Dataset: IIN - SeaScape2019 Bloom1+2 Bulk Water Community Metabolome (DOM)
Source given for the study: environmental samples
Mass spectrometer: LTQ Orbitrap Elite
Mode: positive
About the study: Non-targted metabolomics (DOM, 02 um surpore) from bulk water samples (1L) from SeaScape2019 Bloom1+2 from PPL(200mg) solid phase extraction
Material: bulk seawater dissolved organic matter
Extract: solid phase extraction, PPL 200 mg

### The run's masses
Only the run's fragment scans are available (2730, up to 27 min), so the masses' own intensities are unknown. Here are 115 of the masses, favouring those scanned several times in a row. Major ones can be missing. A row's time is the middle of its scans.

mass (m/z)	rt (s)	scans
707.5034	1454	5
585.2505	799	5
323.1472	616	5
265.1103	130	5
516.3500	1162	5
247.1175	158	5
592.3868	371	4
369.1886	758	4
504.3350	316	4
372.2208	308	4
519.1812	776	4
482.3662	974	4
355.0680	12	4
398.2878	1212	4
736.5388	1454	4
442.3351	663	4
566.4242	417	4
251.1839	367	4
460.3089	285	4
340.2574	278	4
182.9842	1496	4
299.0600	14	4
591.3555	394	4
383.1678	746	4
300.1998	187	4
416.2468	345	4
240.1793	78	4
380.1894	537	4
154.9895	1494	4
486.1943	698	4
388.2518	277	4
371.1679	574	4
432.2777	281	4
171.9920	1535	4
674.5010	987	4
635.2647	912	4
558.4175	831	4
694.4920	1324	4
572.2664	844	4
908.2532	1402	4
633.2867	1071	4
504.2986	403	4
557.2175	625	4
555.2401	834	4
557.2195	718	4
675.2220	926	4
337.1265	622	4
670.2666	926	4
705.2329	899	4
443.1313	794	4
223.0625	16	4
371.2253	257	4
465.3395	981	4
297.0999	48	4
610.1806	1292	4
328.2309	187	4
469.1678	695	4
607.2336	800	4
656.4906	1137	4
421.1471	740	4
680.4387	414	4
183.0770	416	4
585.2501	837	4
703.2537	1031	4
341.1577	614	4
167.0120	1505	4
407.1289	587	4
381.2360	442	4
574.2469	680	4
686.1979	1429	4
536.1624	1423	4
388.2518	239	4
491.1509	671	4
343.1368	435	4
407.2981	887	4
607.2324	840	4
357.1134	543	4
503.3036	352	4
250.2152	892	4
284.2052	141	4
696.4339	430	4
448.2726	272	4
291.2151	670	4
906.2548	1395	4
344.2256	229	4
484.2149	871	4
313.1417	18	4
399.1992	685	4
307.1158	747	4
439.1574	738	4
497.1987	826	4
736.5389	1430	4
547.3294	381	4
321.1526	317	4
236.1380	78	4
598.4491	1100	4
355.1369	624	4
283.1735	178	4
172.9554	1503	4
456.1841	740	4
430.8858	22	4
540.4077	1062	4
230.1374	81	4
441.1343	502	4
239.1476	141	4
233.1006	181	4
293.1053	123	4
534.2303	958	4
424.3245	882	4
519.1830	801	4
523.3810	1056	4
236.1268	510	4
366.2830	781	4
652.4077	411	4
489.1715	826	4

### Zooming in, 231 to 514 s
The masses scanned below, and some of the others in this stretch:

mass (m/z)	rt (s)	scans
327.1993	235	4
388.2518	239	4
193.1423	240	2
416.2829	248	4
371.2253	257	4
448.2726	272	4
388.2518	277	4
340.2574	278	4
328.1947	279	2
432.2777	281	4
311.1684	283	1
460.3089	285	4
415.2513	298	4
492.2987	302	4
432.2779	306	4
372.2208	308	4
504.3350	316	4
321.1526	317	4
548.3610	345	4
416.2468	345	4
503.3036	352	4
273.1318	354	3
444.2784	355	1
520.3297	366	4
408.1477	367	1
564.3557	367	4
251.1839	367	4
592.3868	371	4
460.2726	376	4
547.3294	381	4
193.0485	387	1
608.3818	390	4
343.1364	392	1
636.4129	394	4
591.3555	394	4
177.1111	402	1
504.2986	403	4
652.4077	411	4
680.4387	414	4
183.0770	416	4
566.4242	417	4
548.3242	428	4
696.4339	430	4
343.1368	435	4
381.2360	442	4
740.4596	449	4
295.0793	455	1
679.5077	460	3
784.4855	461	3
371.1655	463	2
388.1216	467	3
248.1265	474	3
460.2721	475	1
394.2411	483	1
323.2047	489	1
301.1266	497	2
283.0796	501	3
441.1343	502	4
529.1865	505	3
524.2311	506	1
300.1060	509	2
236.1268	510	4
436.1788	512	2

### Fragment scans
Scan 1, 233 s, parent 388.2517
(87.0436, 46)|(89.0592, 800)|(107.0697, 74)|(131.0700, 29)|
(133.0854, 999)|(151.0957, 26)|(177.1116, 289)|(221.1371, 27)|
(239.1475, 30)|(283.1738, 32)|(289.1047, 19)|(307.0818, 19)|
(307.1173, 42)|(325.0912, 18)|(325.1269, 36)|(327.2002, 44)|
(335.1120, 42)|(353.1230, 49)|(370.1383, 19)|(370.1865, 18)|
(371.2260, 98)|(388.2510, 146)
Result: [M+NH4]+ of C16H34O9, probably Octaethylene glycol, OCCOCCOCCOCCOCCOCCOCCOCCO. (p = 0.89). Class: Organooxygen compounds.
Peak formulas, by exact mass:
87.0436 = C4H7O2+
89.0592 = C4H9O2+ (piece *CCOCCO)
107.0697 = C4H11O3+ (piece *OCCOCCO)
133.0854 = C6H13O3+ (piece *CCOCCOCCO)
177.1116 = C8H17O4+ (piece *CCOCCOCCOCCO)
327.2002 = C14H31O8+ (piece *OCCOCCOCCOCCOCCOCCOCCO)
371.2260 = C16H35O9+ loss of NH3
388.2510 = C16H38NO9+ (precursor)
Chance of each structure for C16H34O9 [M+NH4]+:
Octaethylene glycol, OCCOCCOCCOCCOCCOCCOCCOCCO: 89%
other: 11%

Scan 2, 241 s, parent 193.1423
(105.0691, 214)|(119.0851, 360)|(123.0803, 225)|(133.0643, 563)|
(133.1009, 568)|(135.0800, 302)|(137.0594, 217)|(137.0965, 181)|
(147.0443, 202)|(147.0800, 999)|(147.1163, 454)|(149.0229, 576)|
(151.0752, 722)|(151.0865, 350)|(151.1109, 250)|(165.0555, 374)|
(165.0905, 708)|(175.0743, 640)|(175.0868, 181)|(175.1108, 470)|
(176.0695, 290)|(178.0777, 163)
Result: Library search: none. No formula scored well.

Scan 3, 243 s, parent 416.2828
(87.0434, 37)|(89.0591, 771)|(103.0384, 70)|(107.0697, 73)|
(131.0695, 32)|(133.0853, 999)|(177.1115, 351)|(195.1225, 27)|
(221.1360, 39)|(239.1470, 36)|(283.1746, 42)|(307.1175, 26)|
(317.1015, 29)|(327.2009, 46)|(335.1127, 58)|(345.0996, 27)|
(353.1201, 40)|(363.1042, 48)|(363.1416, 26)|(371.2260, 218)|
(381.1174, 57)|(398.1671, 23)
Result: Ion C18H42NO9+, likely [M+NH4]+ of C18H38O9; structure open. (p = 0.81). Class: Organooxygen compounds.
Peak formulas, by exact mass:
89.0591 = C4H9O2+
103.0384 = C4H7O3+
107.0697 = C4H11O3+
133.0853 = C6H13O3+
177.1115 = C8H17O4+
283.1746 = C12H27O7+
327.2009 = C14H31O8+ loss of C4H11NO
371.2260 = C16H35O9+ loss of C2H7N
Chance of each structure for C18H38O9 [M+NH4]+:
3,6,9,12,15,18,21,24-octaoxahexacosan-1-ol, CCOCCOCCOCCOCCOCCOCCOCCOCCO: 41%
other: 59%

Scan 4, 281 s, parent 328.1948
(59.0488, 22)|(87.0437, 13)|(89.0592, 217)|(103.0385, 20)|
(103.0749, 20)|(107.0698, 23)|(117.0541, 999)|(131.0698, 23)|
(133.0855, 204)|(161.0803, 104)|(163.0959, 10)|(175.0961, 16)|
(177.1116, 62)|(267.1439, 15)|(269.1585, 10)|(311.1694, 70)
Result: [M+NH4]+ of C13H26O8, probably COC(=O)COCCOCCOCCOCCOCCO. (p = 0.73). Class: Carboxylic acids and derivatives.
Peak formulas, by exact mass:
89.0592 = C4H9O2+ (piece *CCOCCO)
117.0541 = C5H9O3+
133.0855 = C6H13O3+ (piece *CCOCCOCCO)
161.0803 = C7H13O4+
177.1116 = C8H17O4+ (piece *CCOCCOCCOCCO)
311.1694 = C13H27O8+ loss of NH3
Chance of each structure for C13H26O8 [M+NH4]+:
COC(=O)COCCOCCOCCOCCOCCO: 73%
other: 27%

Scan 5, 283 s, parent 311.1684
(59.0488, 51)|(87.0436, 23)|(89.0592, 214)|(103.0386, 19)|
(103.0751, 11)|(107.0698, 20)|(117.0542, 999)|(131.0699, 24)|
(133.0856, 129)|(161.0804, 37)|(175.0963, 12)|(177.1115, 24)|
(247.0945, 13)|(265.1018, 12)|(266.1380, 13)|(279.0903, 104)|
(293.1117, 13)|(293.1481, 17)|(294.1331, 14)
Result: Elutes with scan 4, and together they fit one molecule, C13H26O8, as [M+NH4]+ there and [M+H]+ here. Tentatively COC(=O)COCCOCCOCCOCCOCCO (C13H26O8, [M+H]+). (p = 0.63). Class: Carboxylic acids and derivatives.
Peak formulas, by exact mass:
59.0488 = C3H7O+
89.0592 = C4H9O2+
117.0542 = C5H9O3+
133.0856 = C6H13O3+
Chance of each structure for C13H26O8 [M+H]+:
COC(=O)COCCOCCOCCOCCOCCO: 63%
other: 37%

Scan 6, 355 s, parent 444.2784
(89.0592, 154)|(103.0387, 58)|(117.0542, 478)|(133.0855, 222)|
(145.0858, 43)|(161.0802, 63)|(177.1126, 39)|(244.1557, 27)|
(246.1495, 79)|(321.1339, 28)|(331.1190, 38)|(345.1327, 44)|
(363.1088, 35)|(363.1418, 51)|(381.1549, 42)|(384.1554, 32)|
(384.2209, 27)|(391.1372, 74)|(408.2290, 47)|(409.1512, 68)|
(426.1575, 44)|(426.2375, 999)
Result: Composition C19H42NO10+; not identified further. This scan alone may not settle the call.

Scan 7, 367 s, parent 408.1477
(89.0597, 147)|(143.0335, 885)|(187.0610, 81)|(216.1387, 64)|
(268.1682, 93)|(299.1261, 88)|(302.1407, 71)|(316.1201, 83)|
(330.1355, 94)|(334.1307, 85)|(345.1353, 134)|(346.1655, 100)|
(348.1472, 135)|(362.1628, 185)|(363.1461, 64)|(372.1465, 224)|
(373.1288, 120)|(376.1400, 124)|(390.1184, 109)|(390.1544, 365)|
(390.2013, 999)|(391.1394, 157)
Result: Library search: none. No formula scored well. Small ions: 143.0335 C6H7O4+, 89.0597 C4H9O2+.

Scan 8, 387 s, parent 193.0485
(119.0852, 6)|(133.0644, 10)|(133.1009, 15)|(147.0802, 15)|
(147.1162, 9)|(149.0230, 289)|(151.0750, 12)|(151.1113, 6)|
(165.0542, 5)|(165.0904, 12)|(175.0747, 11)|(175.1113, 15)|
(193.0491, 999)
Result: Composition C10H9O4+; not identified further. May be an in-source fragment. (p = 0.98).
Peak formulas, by exact mass:
149.0230 = C8H5O3+ loss of C2H4O
193.0491 = C10H9O4+ (precursor)

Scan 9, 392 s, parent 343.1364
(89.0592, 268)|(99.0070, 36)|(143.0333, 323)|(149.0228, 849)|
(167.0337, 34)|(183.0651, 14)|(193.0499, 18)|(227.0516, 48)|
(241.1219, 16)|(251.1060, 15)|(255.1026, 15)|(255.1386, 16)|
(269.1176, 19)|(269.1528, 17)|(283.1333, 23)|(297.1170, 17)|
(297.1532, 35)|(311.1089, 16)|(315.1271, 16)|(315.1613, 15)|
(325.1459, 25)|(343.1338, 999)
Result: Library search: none. Candidate ion formulas, none certain: C16H23O8+ 0.69. The first would be C16H22O8 as [M+H]+. If C16H23O8+: fragments: 149.0228 C8H5O3+, 143.0333 C6H7O4+, 99.0070 C4H3O3+, 89.0592 C4H9O2+.

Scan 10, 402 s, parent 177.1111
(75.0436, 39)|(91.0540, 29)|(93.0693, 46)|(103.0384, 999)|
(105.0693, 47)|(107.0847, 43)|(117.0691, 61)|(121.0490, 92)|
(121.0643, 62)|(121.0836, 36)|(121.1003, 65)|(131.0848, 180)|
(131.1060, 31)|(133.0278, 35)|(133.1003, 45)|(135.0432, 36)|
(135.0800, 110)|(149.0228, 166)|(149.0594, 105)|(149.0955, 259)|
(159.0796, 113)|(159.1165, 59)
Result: Ion C8H17O4+, likely [M+H]+ of C8H16O4; structure open. (p = 0.98).
Peak formulas, by exact mass:
93.0693 = C7H9+
103.0384 = C4H7O3+ loss of C4H10O
105.0693 = C8H9+
121.0490 = C4H9O4+ loss of C4H8
Chance of each structure for C8H16O4 [M+H]+:
(2-butoxyethoxy)acetic acid, CCCCOCCOCC(=O)O: 19%
2-butoxyethyl 2-hydroxyacetate, CCCCOCCOC(=O)CO: 3%
other: 78%

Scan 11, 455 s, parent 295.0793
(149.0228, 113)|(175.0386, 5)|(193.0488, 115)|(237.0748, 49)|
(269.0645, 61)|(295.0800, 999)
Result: Formula only (level 4): ion C14H15O7+; adduct uncertain.
Peak formulas, by exact mass:
149.0228 = C8H5O3+
175.0386 = C10H7O3+
193.0488 = C10H9O4+
237.0748 = C12H13O5+ loss of C2H2O2
269.0645 = C12H13O7+ loss of C2H2
295.0800 = C14H15O7+ (precursor)

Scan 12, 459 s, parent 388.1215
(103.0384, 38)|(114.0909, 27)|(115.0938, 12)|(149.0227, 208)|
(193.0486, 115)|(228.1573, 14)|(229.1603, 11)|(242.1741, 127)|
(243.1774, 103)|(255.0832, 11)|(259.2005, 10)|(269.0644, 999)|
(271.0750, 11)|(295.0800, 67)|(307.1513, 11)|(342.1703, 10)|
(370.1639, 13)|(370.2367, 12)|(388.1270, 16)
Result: Ion C16H22NO10+, likely [M+NH4]+ of C16H18O10; structure open. (p = 0.95).
Peak formulas, by exact mass:
149.0227 = C8H5O3+
193.0486 = C10H9O4+
269.0644 = C12H13O7+
295.0800 = C14H15O7+ loss of C2H7NO3

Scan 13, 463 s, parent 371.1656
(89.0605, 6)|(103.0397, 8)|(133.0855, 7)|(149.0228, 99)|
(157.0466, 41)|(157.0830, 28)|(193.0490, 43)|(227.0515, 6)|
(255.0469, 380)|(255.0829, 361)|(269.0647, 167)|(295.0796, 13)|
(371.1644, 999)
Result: Ion C16H28NaO8+, likely [M+Na]+ of C16H28O8; structure open. (p = 0.94).
Peak formulas, by exact mass:
149.0228 = C8H5O3+
157.0466 = C5H10NaO4+
157.0830 = C6H14NaO3+
193.0490 = C10H9O4+
255.0469 = C9H12NaO7+
255.0829 = C10H16NaO6+
371.1644 = C16H28NaO8+ (precursor)
Chance of each structure for C16H28O8 [M+Na]+:
CCC(CO)(CO)COC(=O)C=CC(=O)OCC(CC)(CO)CO (in silico): 9%
bis(2,6-dihydroxyhexyl) but-2-enedioate, O=C(C=CC(=O)OCC(O)CCCCO)OCC(O)CCCCO: 8%
bis(1,3-dimethoxy-2-methylpropan-2-yl) (Z)-but-2-enedioate, COCC(C)(COC)OC(=O)C=CC(=O)OC(C)(COC)COC: 3%
other: 80%

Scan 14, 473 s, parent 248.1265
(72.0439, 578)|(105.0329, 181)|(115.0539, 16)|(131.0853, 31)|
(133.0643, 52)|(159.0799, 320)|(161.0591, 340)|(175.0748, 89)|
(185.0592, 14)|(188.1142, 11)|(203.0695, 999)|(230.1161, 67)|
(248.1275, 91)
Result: Ion C14H18NO3+, likely [M+H]+ of C14H17NO3; structure open. (p = 0.78).
Peak formulas, by exact mass:
72.0439 = C3H6NO+
105.0329 = C7H5O+
133.0643 = C9H9O+
159.0799 = C11H11O+ loss of C3H7NO2
161.0591 = C10H9O2+ loss of C4H9NO
175.0748 = C11H11O2+ loss of C3H7NO
203.0695 = C12H11O3+ loss of C2H7N
230.1161 = C14H16NO2+ loss of H2O
248.1275 = C14H18NO3+ (precursor)

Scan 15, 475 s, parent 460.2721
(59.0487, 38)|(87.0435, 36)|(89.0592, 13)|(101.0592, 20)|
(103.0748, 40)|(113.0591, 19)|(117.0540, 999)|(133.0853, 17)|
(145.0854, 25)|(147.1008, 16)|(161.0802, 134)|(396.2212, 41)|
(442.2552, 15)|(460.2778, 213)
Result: Ion C19H42NO11+, likely [M+NH4]+ of C19H38O11; structure open. (p = 0.99). Class: Carboxylic acids and derivatives.
Peak formulas, by exact mass:
103.0748 = C5H11O2+
117.0540 = C5H9O3+
161.0802 = C7H13O4+
396.2212 = C17H34NO9+
460.2778 = C19H42NO11+ (precursor)
Chance of each structure for C19H38O11 [M+NH4]+:
COC(=O)COCCOCCOCCOCCOCCOCCOCCOCCO: 17%
O=C(O)CCOCCOCCOCCOCCOCCOCCOCCOCCO: 6%
other: 77%

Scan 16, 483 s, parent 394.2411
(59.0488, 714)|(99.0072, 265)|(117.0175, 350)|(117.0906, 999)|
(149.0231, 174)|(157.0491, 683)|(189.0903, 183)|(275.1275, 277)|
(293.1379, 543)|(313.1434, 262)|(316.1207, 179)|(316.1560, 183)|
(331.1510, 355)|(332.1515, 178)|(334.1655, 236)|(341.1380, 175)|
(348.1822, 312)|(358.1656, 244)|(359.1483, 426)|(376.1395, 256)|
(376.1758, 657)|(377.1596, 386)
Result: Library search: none. No formula scored well. Small ions: 157.0491 C7H9O4+, 117.0906 C6H13O2+, 117.0175 C4H5O4+, 99.0072 C4H3O3+, 59.0488 C3H7O+.

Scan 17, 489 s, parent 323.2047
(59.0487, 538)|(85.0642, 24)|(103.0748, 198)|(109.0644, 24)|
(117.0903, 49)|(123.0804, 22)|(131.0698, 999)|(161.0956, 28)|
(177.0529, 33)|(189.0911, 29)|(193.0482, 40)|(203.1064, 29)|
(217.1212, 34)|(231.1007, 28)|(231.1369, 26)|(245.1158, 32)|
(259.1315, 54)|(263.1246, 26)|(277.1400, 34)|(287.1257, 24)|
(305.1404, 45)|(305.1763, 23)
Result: Ion C15H31O7+, likely [M+H]+ of C15H30O7; structure open. (p = 0.94). Class: Organooxygen compounds.
Peak formulas, by exact mass:
59.0487 = C3H7O+
103.0748 = C5H11O2+
117.0903 = C6H13O2+
131.0698 = C6H11O3+
Chance of each structure for C15H30O7 [M+H]+:
CC(O)COC(C)COC(C)COC(C)COC(C)C(=O)O (in silico): 16%
CC(O)COC(C)COC(C)COC(C)COCCC(=O)O: 3%
other: 81%

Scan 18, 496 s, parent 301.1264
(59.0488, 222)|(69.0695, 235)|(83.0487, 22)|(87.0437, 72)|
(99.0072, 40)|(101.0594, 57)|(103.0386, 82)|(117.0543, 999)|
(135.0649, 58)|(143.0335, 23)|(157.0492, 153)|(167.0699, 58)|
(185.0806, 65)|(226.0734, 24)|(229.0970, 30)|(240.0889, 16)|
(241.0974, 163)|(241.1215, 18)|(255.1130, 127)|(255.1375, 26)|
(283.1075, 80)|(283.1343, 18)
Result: Composition C14H21O7+; not identified further. (p = 0.93).
Peak formulas, by exact mass:
59.0488 = C3H7O+
69.0695 = C5H9+
87.0437 = C4H7O2+
99.0072 = C4H3O3+
101.0594 = C5H9O2+
103.0386 = C4H7O3+
117.0543 = C5H9O3+
135.0649 = C5H11O4+
157.0492 = C7H9O4+
167.0699 = C9H11O3+
185.0806 = C9H13O4+

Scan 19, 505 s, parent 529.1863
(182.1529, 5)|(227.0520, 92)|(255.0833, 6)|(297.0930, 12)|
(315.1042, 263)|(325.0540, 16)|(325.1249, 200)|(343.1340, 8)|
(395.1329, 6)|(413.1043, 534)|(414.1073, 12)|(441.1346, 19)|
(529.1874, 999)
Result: Ion C22H34NaO13+, likely [M+Na]+ of C22H34O13; structure open. (p = 0.97). Class: Carboxylic acids and derivatives.
Peak formulas, by exact mass:
227.0520 = C8H12NaO6+
315.1042 = C12H20NaO8+
325.1249 = C14H22NaO7+
413.1043 = C16H22NaO11+
529.1874 = C22H34NaO13+ (precursor)

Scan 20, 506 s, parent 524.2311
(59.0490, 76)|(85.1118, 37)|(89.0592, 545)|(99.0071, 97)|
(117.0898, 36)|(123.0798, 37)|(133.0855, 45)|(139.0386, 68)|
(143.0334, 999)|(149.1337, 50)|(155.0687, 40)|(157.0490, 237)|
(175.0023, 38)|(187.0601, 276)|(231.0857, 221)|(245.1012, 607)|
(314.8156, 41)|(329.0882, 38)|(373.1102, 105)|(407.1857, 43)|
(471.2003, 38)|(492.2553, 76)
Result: Elutes with scan 19, and together they fit one molecule, C22H34O13, as [M+Na]+ there and [M+NH4]+ here. So this ion is probably C22H38NO13+.
Peak formulas, by exact mass:
59.0490 = C3H7O+
89.0592 = C4H9O2+
99.0071 = C4H3O3+
133.0855 = C6H13O3+
139.0386 = C7H7O3+
143.0334 = C6H7O4+
155.0687 = C8H11O3+
157.0490 = C7H9O4+
187.0601 = C8H11O5+
231.0857 = C10H15O6+
245.1012 = C11H17O6+

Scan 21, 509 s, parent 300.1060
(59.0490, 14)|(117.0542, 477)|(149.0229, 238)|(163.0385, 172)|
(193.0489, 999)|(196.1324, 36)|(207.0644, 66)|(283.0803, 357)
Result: Ion C13H18NO7+, likely [M+NH4]+ of C13H14O7; structure open. (p = 0.99). Class: Benzene and substituted derivatives.
Peak formulas, by exact mass:
117.0542 = C5H9O3+
149.0229 = C8H5O3+
163.0385 = C9H7O3+
193.0489 = C10H9O4+
207.0644 = C11H11O4+ loss of C2H7NO3
283.0803 = C13H15O7+ loss of NH3

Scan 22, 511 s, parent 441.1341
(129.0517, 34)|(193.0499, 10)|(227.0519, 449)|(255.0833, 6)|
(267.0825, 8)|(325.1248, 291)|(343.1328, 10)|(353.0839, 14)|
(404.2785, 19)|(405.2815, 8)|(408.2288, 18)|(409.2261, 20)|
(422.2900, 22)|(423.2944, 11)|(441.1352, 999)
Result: Ion C18H26NaO11+, likely [M+Na]+ of C18H26O11; structure open. (p = 0.98). Class: Carboxylic acids and derivatives.
Peak formulas, by exact mass:
129.0517 = C4H10NaO3+
227.0519 = C8H12NaO6+
325.1248 = C14H22NaO7+
441.1352 = C18H26NaO11+ (precursor)

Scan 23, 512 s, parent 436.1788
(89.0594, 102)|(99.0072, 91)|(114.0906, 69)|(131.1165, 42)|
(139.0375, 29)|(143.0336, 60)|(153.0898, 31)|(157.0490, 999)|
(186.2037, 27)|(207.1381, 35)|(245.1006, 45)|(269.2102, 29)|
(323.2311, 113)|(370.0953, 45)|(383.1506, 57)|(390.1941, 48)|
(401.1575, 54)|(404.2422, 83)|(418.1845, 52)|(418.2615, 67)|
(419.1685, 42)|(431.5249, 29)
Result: Ion C18H30NO11+, likely [M+NH4]+ of C18H26O11; structure open. (p = 0.90). Class: Carboxylic acids and derivatives.
Peak formulas, by exact mass:
89.0594 = C4H9O2+
99.0072 = C4H3O3+
143.0336 = C6H7O4+
157.0490 = C7H9O4+
245.1006 = C11H17O6+
Chance of each structure for C18H26O11 [M+NH4]+:
Tegomil, COC(=O)C=CC(=O)OCCOCCOCCOCCOC(=O)C=CC(=O)OC: 34%
CC(O)COC(=O)C=CC(=O)OCCOCCOC(=O)C=CC(=O)OCC(C)O: 11%
COCCOC(=O)C=CC(=O)OCCOCCOC(=O)C=CC(=O)OCCOC: 7%
other: 48%

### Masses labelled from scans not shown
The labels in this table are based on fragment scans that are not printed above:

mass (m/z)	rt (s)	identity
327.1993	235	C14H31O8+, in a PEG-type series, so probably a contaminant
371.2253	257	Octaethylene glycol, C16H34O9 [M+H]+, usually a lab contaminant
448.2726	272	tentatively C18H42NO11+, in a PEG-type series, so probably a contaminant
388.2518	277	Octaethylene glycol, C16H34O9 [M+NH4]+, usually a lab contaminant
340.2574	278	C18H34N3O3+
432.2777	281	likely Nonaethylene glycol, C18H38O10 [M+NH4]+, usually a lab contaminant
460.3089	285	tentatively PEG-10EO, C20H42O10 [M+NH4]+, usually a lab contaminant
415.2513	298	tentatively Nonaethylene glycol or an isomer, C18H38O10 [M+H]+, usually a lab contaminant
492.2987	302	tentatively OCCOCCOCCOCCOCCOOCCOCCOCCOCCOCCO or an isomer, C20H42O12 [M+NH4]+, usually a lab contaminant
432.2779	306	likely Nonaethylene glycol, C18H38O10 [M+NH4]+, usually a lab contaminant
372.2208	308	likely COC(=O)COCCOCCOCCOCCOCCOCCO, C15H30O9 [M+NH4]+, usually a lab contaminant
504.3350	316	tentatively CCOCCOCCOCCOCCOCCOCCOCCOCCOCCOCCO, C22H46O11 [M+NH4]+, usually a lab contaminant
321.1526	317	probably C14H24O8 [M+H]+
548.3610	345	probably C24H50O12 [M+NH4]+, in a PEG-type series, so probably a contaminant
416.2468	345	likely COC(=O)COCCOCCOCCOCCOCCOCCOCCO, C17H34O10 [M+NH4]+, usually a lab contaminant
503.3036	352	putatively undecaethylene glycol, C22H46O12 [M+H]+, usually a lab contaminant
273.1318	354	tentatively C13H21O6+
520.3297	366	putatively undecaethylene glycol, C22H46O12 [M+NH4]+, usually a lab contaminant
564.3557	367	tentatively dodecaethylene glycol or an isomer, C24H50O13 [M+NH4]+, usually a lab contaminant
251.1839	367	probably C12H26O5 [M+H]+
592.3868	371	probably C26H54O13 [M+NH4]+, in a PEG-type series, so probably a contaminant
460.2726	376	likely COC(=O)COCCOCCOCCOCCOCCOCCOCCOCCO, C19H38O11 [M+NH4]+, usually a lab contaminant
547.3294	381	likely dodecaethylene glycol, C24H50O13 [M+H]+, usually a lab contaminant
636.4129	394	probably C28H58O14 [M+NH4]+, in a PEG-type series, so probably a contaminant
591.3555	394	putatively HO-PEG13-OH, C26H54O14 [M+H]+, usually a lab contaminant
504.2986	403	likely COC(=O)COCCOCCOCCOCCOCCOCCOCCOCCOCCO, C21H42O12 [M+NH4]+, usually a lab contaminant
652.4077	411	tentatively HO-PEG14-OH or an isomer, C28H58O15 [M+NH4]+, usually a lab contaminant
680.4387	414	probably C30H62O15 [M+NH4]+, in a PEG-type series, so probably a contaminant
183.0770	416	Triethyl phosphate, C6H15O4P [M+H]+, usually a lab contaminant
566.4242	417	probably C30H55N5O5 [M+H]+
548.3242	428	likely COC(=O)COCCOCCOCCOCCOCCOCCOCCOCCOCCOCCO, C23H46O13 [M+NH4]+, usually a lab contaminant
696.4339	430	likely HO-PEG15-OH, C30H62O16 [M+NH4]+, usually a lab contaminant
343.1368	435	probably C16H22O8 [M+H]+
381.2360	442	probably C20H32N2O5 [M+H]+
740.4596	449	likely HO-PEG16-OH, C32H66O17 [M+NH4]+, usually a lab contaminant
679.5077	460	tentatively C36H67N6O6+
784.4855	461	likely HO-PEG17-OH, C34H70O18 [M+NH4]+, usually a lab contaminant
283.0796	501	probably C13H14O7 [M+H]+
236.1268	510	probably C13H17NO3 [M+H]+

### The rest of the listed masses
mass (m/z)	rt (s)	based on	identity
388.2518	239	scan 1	likely Octaethylene glycol, C16H34O9 [M+NH4]+, usually a lab contaminant
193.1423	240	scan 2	unlabelled
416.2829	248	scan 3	probably C18H38O9 [M+NH4]+, in a PEG-type series, so probably a contaminant
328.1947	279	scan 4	likely COC(=O)COCCOCCOCCOCCOCCO, C13H26O8 [M+NH4]+, usually a lab contaminant
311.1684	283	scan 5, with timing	probably [M+H]+ of the molecule that gives 328.1947 (likely COC(=O)COCCOCCOCCOCCOCCO), usually a lab contaminant
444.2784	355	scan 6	probably C19H42NO10+, in a PEG-type series, so probably a contaminant
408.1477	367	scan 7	unlabelled
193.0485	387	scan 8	C10H9O4+
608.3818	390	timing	probably [M+NH4]+ of the molecule that gives 591.3555 (putatively HO-PEG13-OH), usually a lab contaminant
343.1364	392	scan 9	unlabelled
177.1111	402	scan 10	probably C8H16O4 [M+H]+
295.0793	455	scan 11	C14H15O7+
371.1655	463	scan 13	probably C16H28O8 [M+Na]+
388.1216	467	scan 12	probably C16H18O10 [M+NH4]+
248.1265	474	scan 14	probably C14H17NO3 [M+H]+
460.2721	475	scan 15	probably C19H38O11 [M+NH4]+
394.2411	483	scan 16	unlabelled
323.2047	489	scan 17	probably C15H30O7 [M+H]+
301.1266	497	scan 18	C14H21O7+
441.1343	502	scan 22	probably C18H26O11 [M+Na]+
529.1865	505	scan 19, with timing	probably [M+Na]+ of the molecule that gives 524.2311 (C22H34O13)
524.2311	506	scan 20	probably C22H34O13 [M+NH4]+
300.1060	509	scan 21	probably C13H14O7 [M+NH4]+
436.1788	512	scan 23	probably C18H26O11 [M+NH4]+

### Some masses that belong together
- At 279 s, 2 masses probably come from one molecule, likely COC(=O)COCCOCCOCCOCCOCCO (C13H26O8), usually a lab contaminant: 328.1947 [M+NH4]+ and 311.1684 [M+H]+.
- At 394 s, 2 masses probably come from one molecule, putatively HO-PEG13-OH (C26H54O14), usually a lab contaminant: 591.3555 [M+H]+ and 608.3818 [M+NH4]+.
- At 506 s, 2 masses probably come from one molecule, C22H34O13: 524.2311 [M+NH4]+ and 529.1865 [M+Na]+.